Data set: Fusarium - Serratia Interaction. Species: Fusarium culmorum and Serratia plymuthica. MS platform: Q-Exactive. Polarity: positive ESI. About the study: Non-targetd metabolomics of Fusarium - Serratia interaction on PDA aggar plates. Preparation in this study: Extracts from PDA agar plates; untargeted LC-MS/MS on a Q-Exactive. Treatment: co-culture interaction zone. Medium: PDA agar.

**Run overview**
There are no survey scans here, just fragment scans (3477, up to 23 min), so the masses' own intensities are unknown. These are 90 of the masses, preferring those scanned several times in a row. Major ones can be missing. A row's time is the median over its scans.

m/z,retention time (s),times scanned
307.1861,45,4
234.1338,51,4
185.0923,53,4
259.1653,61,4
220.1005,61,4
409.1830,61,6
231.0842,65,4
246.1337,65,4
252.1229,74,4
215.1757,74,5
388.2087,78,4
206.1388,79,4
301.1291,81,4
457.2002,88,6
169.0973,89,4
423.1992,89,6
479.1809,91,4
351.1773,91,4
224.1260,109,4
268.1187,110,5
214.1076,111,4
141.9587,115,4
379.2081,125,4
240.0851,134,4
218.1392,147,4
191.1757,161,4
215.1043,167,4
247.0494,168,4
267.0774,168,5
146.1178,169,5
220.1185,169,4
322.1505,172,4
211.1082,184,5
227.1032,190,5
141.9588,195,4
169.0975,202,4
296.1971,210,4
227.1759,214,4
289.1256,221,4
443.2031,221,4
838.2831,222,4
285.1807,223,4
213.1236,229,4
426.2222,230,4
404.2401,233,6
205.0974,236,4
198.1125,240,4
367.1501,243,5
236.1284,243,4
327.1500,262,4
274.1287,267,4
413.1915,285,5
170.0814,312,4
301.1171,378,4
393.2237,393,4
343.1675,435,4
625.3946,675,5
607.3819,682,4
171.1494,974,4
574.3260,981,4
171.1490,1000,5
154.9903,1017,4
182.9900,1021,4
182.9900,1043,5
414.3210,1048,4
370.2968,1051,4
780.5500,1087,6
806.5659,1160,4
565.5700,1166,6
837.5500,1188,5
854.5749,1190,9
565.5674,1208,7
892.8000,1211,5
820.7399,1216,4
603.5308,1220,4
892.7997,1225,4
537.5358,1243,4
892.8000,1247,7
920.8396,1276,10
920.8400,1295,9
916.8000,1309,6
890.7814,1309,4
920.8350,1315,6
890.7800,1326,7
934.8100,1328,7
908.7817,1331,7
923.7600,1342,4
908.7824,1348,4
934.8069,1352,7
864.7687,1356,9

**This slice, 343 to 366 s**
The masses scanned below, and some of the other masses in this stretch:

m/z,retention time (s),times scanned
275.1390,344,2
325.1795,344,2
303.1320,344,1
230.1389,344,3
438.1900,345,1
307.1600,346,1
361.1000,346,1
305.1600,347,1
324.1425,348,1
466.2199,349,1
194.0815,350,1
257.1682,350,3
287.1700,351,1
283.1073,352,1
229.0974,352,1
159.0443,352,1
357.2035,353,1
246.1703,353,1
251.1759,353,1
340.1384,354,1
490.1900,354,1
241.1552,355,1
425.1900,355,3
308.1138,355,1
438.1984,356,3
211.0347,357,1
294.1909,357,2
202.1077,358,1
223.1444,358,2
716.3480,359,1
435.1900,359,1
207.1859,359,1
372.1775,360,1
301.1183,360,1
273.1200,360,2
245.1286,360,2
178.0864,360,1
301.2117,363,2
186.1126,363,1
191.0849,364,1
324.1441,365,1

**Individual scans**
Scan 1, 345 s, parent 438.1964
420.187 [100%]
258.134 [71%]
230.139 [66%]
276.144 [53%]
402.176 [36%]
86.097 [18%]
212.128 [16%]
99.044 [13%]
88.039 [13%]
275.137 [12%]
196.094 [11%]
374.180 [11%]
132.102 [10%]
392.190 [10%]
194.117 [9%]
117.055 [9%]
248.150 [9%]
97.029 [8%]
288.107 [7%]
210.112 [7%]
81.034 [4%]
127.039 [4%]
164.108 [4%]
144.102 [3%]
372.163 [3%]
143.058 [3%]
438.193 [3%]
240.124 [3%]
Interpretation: Composition C18H32NO11+; not identified further. (p = 0.99).
Peak assignments: 81.034 = C5H5O+; 86.097 = C5H12N+; 88.039 = C3H6NO2+; 97.029 = C5H5O2+; 99.044 = C5H7O2+; 117.055 = C5H9O3+; 132.102 = C6H14NO2+; 194.117 = C11H16NO2+; 210.112 = C11H16NO3+; 212.128 = C11H18NO3+; 230.139 = C11H20NO4+; 248.150 = C11H22NO5+; 258.134 = C12H20NO5+; 276.144 = C12H22NO6+; 288.107 = C12H18NO7+; 374.180 = C17H28NO8+ (CH2O2 + H2O lost); 392.190 = C17H30NO9+ (CH2O2 lost); 402.176 = C18H28NO9+ (2 H2O lost); 420.187 = C18H30NO10+ (H2O lost); 438.193 = C18H32NO11+ precursor

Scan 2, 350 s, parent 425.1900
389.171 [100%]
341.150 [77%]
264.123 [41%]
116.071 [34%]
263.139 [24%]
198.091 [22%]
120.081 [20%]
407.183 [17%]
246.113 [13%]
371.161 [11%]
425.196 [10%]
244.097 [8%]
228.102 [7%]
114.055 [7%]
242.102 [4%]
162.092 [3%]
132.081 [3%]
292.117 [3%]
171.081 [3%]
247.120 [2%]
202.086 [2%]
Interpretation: Ion C20H29N2O8+, likely [M+H]+ of C20H28N2O8; structure open. (p = 0.94). Class: Carboxylic acids and derivatives.
Chance of each structure for C20H28N2O8 [M+H]+: O=C(CNC(Cc1ccccc1)C(=O)N1CCCC1C(=O)O)C(O)C(O)C(O)CO (in silico): 13%; O=C(O)C1CCCN1C(=O)C(Cc1ccccc1)NCC1(O)OC(CO)C(O)C1O (in silico): 4%; something else: 83%
Peak assignments: 114.055 = C5H8NO2+; 116.071 = C5H10NO2+; 120.081 = C8H10N+; 198.091 = C13H12NO+; 228.102 = C14H14NO2+; 242.102 = C11H16NO5+; 244.097 = C14H14NO3+; 246.113 = C14H16NO3+; 263.139 = C14H19N2O3+; 264.123 = C14H18NO4+; 341.150 = C19H21N2O4+; 371.161 = C20H23N2O5+ (3 H2O lost); 389.171 = C20H25N2O6+ (2 H2O lost); 407.183 = C20H27N2O7+ (H2O lost); 425.196 = C20H29N2O8+ precursor

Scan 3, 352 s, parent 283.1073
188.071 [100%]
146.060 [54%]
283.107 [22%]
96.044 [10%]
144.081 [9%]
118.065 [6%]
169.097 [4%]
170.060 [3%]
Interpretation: Composition C16H15N2O3+; not identified further. (p = 0.94).
Chance of each structure for C16H15N2O3 [M]+: O=C(O)C(Cc1c[nH]c2ccccc12)[n+]1cccc(O)c1 (in silico): 23%; something else: 77%
Peak assignments: 96.044 = C5H6NO+; 118.065 = C8H8N+; 144.081 = C10H10N+; 146.060 = C9H8NO+; 188.071 = C11H10NO2+ (C5H5NO lost); 283.107 = C16H15N2O3+ precursor

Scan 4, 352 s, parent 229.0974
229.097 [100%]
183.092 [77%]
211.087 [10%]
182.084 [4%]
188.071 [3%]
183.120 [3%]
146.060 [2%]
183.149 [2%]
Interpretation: Ion formula probably C13H13N2O2+. (p = 0.76).
Chance of each structure for C13H12N2O2 [M+H]+: CC1=NC(C(=O)O)Cc2c1[nH]c1ccccc21: 32%; something else: 68%
Peak assignments: 183.092 = C12H11N2+ (CH2O2 lost); 188.071 = C11H10NO2+ (C2H3N lost); 211.087 = C13H11N2O+ (H2O lost); 229.097 = C13H13N2O2+ precursor

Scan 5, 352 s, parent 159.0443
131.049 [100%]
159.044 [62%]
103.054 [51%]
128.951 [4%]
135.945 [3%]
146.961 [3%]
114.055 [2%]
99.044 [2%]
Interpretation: Composition C10H7O2+; not identified further. (p = 1.00).
Peak assignments: 103.054 = C8H7+ (C2O2 lost); 131.049 = C9H7O+ (CO lost); 159.044 = C10H7O2+ precursor

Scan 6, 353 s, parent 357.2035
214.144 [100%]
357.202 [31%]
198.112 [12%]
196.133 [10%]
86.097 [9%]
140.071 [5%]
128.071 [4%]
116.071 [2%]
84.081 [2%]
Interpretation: Formula candidates: C17H29N2O6+ 0.74. If right, neutral C17H28N2O6, [M+H]+. If C17H29N2O6+: fragment formulas: 214.144 C11H20NO3+, 198.112 C10H16NO3+, 196.133 C11H18NO2+, 140.071 C7H10NO2+, 128.071 C6H10NO2+, 86.097 C5H12N+.

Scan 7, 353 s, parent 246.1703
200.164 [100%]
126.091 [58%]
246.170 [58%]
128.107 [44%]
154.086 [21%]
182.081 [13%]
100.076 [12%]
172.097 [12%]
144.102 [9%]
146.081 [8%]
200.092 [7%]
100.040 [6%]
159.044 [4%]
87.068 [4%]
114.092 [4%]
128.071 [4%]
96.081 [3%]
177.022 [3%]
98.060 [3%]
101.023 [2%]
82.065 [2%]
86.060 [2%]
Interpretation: Composition C12H24NO4+; not identified further. (p = 1.00). Class: Carboxylic acids and derivatives.
Peak assignments: 100.040 = C4H6NO2+; 100.076 = C5H10NO+; 114.092 = C6H12NO+; 126.091 = C7H12NO+; 128.071 = C6H10NO2+; 128.107 = C7H14NO+; 144.102 = C7H14NO2+; 146.081 = C6H12NO3+; 172.097 = C8H14NO3+ (C4H10O lost); 200.164 = C11H22NO2+ (CH2O2 lost); 246.170 = C12H24NO4+ precursor

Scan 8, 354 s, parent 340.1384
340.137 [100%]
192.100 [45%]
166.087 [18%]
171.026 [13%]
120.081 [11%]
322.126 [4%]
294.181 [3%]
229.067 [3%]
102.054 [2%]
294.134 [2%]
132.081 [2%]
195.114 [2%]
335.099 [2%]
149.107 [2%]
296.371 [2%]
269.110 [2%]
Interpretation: Formula candidates: C14H23NNaO7+ 0.20. Small ions: 132.081 C9H10N+, 120.081 C8H10N+, 102.054 C4H8NO2+. Possible markers: 120.081 (phenylalanine immonium).

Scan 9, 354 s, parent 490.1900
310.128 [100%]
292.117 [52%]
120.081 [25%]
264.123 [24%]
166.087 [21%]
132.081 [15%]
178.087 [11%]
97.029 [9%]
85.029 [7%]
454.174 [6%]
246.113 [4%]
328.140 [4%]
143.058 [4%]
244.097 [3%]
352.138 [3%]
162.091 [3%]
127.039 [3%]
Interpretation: Ion C21H32NO12+, likely [M+H]+ of C21H31NO12; structure open. (p = 0.96). Class: Carboxylic acids and derivatives.
Chance of each structure for C21H31NO12 [M+H]+: O=C(O)C(Cc1ccccc1)NCC1(O)OCC(O)C(OC2OC(CO)C(O)C(O)C2O)C1O: 24%; O=C(O)C(Cc1ccccc1)NCC1(O)OC(CO)C(OC2OC(CO)C(O)C(O)C2O)C1O (in silico): 6%; something else: 70%
Peak assignments: 85.029 = C4H5O2+; 97.029 = C5H5O2+; 120.081 = C8H10N+; 132.081 = C9H10N+; 166.087 = C9H12NO2+; 178.087 = C10H12NO2+; 246.113 = C14H16NO3+; 264.123 = C14H18NO4+; 292.117 = C15H18NO5+; 310.128 = C15H20NO6+

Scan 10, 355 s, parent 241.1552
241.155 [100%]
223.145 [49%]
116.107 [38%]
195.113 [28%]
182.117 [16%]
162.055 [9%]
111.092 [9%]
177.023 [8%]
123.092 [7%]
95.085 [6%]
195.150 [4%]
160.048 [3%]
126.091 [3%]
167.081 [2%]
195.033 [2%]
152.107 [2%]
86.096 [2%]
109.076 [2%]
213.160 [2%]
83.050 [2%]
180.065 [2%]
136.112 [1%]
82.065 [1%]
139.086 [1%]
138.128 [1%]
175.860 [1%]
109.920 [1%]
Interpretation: Ion C12H21N2O3+, likely [M+H]+ of C12H20N2O3; structure open. (p = 0.72).
Peak assignments: 95.085 = C7H11+; 111.092 = C6H11N2+; 116.107 = C6H14NO+; 123.092 = C7H11N2+; 126.091 = C7H12NO+; 152.107 = C9H14NO+ (C3H7NO2 lost); 167.081 = C8H11N2O2+ (C4H10O lost); 182.117 = C10H16NO2+ (C2H5NO lost); 195.113 = C10H15N2O2+ (C2H6O lost); 195.150 = C11H19N2O+ (CH2O2 lost); 223.145 = C12H19N2O2+ (H2O lost); 241.155 = C12H21N2O3+ precursor

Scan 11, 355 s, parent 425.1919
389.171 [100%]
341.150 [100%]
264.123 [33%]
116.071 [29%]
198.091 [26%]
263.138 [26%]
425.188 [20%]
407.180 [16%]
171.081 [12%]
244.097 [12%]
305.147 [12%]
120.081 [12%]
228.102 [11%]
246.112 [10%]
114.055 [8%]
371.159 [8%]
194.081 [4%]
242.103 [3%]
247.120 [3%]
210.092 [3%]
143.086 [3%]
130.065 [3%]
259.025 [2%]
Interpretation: Ion C20H29N2O8+, likely [M+H]+ of C20H28N2O8; structure open. (p = 0.94). Class: Carboxylic acids and derivatives.
Chance of each structure for C20H28N2O8 [M+H]+: O=C(CNC(Cc1ccccc1)C(=O)N1CCCC1C(=O)O)C(O)C(O)C(O)CO (in silico): 13%; O=C(O)C1CCCN1C(=O)C(Cc1ccccc1)NCC1(O)OC(CO)C(O)C1O (in silico): 4%; something else: 83%
Peak assignments: 114.055 = C5H8NO2+; 116.071 = C5H10NO2+; 120.081 = C8H10N+; 171.081 = C12H11O+; 198.091 = C13H12NO+; 228.102 = C14H14NO2+; 244.097 = C14H14NO3+; 246.112 = C14H16NO3+; 263.138 = C14H19N2O3+; 264.123 = C14H18NO4+; 341.150 = C19H21N2O4+; 371.159 = C20H23N2O5+ (3 H2O lost); 389.171 = C20H25N2O6+ (2 H2O lost); 407.180 = C20H27N2O7+ (H2O lost); 425.188 = C20H29N2O8+ precursor

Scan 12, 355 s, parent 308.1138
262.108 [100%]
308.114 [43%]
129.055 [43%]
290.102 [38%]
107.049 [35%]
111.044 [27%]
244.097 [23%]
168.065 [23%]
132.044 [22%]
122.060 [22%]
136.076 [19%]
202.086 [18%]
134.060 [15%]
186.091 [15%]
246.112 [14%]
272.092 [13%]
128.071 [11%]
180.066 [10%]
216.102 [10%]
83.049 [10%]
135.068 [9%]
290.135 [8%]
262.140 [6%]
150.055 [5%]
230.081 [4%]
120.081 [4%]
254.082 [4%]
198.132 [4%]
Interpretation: Composition C15H18NO6+; not identified further. (p = 0.99).
Peak assignments: 83.049 = C5H7O+; 107.049 = C7H7O+; 111.044 = C6H7O2+; 122.060 = C7H8NO+; 128.071 = C6H10NO2+; 129.055 = C6H9O3+; 132.044 = C8H6NO+; 134.060 = C8H8NO+; 136.076 = C8H10NO+; 150.055 = C8H8NO2+; 168.065 = C8H10NO3+; 180.066 = C9H10NO3+; 186.091 = C12H12NO+; 202.086 = C12H12NO2+; 216.102 = C13H14NO2+ (C2H4O4 lost); 244.097 = C14H14NO3+ (CH2O2 + H2O lost); 246.112 = C14H16NO3+ (CH2O3 lost); 262.108 = C14H16NO4+ (CH2O2 lost); 272.092 = C15H14NO4+ (2 H2O lost); 290.102 = C15H16NO5+ (H2O lost); 308.114 = C15H18NO6+ precursor

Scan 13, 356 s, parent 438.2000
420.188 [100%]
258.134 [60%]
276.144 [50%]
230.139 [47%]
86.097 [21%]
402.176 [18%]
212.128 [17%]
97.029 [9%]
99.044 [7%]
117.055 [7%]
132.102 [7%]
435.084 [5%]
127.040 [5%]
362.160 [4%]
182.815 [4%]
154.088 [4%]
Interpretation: Composition C18H32NO11+; not identified further. (p = 0.99).
Peak assignments: 86.097 = C5H12N+; 97.029 = C5H5O2+; 99.044 = C5H7O2+; 117.055 = C5H9O3+; 127.040 = C6H7O3+; 132.102 = C6H14NO2+; 212.128 = C11H18NO3+; 230.139 = C11H20NO4+; 258.134 = C12H20NO5+; 276.144 = C12H22NO6+; 402.176 = C18H28NO9+ (2 H2O lost); 420.188 = C18H30NO10+ (H2O lost)

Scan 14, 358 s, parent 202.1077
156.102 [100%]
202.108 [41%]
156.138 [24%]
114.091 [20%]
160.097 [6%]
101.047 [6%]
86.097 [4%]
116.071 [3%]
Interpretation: Ion C9H16NO4+, likely [M+H]+ of C9H15NO4; structure open. (p = 0.96).
Peak assignments: 86.097 = C5H12N+; 114.091 = C6H12NO+ (C3H4O3 lost); 156.102 = C8H14NO2+ (CH2O2 lost); 160.097 = C7H14NO3+ (C2H2O lost); 202.108 = C9H16NO4+ precursor

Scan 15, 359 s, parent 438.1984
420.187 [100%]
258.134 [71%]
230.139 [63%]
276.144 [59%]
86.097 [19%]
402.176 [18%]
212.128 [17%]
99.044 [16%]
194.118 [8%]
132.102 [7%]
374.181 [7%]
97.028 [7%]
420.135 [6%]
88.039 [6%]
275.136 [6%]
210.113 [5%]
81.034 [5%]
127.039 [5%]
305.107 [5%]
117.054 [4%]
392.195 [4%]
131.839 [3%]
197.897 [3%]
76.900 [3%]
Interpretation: Composition C18H32NO11+; not identified further. (p = 0.99).
Peak assignments: 81.034 = C5H5O+; 86.097 = C5H12N+; 88.039 = C3H6NO2+; 97.028 = C5H5O2+; 99.044 = C5H7O2+; 127.039 = C6H7O3+; 132.102 = C6H14NO2+; 194.118 = C11H16NO2+; 210.113 = C11H16NO3+; 212.128 = C11H18NO3+; 230.139 = C11H20NO4+; 258.134 = C12H20NO5+; 276.144 = C12H22NO6+; 305.107 = C9H21O11+; 374.181 = C17H28NO8+ (CH2O2 + H2O lost); 402.176 = C18H28NO9+ (2 H2O lost); 420.187 = C18H30NO10+ (H2O lost)

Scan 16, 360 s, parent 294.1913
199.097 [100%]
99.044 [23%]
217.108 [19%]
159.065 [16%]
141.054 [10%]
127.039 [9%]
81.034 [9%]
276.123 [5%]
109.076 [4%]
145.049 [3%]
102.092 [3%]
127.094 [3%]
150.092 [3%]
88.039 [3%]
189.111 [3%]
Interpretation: Formula candidates: C13H28NO6+ 0.88. If C13H28NO6+: assigned ions: 217.108 C10H17O5+, 199.097 C10H15O4+, 159.065 C7H11O4+, 141.054 C7H9O3+, 127.039 C6H7O3+, 99.044 C5H7O2+, 81.034 C5H5O+.

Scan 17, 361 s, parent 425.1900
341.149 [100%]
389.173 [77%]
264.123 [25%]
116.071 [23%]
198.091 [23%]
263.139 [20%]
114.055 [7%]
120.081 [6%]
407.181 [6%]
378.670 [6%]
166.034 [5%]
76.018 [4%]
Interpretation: Ion C20H29N2O8+, likely [M+H]+ of C20H28N2O8; structure open. (p = 0.91). Class: Carboxylic acids and derivatives.
Chance of each structure for C20H28N2O8 [M+H]+: O=C(CNC(Cc1ccccc1)C(=O)N1CCCC1C(=O)O)C(O)C(O)C(O)CO (in silico): 13%; O=C(O)C1CCCN1C(=O)C(Cc1ccccc1)NCC1(O)OC(CO)C(O)C1O (in silico): 4%; something else: 83%
Peak assignments: 114.055 = C5H8NO2+; 116.071 = C5H10NO2+; 120.081 = C8H10N+; 166.034 = C4H8NO6+; 198.091 = C13H12NO+; 263.139 = C14H19N2O3+; 264.123 = C14H18NO4+; 341.149 = C19H21N2O4+; 389.173 = C20H25N2O6+ (2 H2O lost); 407.181 = C20H27N2O7+ (H2O lost)

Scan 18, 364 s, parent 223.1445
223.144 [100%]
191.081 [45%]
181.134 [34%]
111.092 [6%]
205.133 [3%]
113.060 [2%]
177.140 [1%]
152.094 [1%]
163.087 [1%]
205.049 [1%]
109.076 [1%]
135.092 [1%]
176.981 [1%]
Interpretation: Ion formula probably C12H19N2O2+.

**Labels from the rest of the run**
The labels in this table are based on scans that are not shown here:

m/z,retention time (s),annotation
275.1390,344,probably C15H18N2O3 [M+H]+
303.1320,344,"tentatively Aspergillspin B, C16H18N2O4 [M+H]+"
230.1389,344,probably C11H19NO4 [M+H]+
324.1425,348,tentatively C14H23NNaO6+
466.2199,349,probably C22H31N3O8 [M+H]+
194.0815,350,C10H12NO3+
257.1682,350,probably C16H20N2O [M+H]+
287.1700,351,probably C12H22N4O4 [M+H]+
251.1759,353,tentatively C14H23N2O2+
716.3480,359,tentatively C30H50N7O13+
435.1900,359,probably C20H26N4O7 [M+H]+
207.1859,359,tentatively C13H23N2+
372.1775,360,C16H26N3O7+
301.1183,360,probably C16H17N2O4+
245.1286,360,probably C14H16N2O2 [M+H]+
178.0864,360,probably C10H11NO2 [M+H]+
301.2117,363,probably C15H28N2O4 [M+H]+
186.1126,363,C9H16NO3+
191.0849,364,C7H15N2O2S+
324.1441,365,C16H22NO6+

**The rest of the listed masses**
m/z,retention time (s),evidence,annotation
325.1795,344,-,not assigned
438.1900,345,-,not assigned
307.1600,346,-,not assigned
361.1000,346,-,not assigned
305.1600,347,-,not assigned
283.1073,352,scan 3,C16H15N2O3+
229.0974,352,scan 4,tentatively C13H13N2O2+
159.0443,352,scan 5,C10H7O2+
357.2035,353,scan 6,not assigned
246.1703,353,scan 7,C12H24NO4+
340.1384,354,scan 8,not assigned
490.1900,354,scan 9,probably C21H31NO12 [M+H]+
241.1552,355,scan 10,probably C12H20N2O3 [M+H]+
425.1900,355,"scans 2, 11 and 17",probably C20H28N2O8 [M+H]+
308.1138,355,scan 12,C15H18NO6+
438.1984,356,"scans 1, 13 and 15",C18H32NO11+
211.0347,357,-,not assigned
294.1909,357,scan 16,not assigned
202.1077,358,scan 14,probably C9H15NO4 [M+H]+
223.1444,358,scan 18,tentatively C12H19N2O2+
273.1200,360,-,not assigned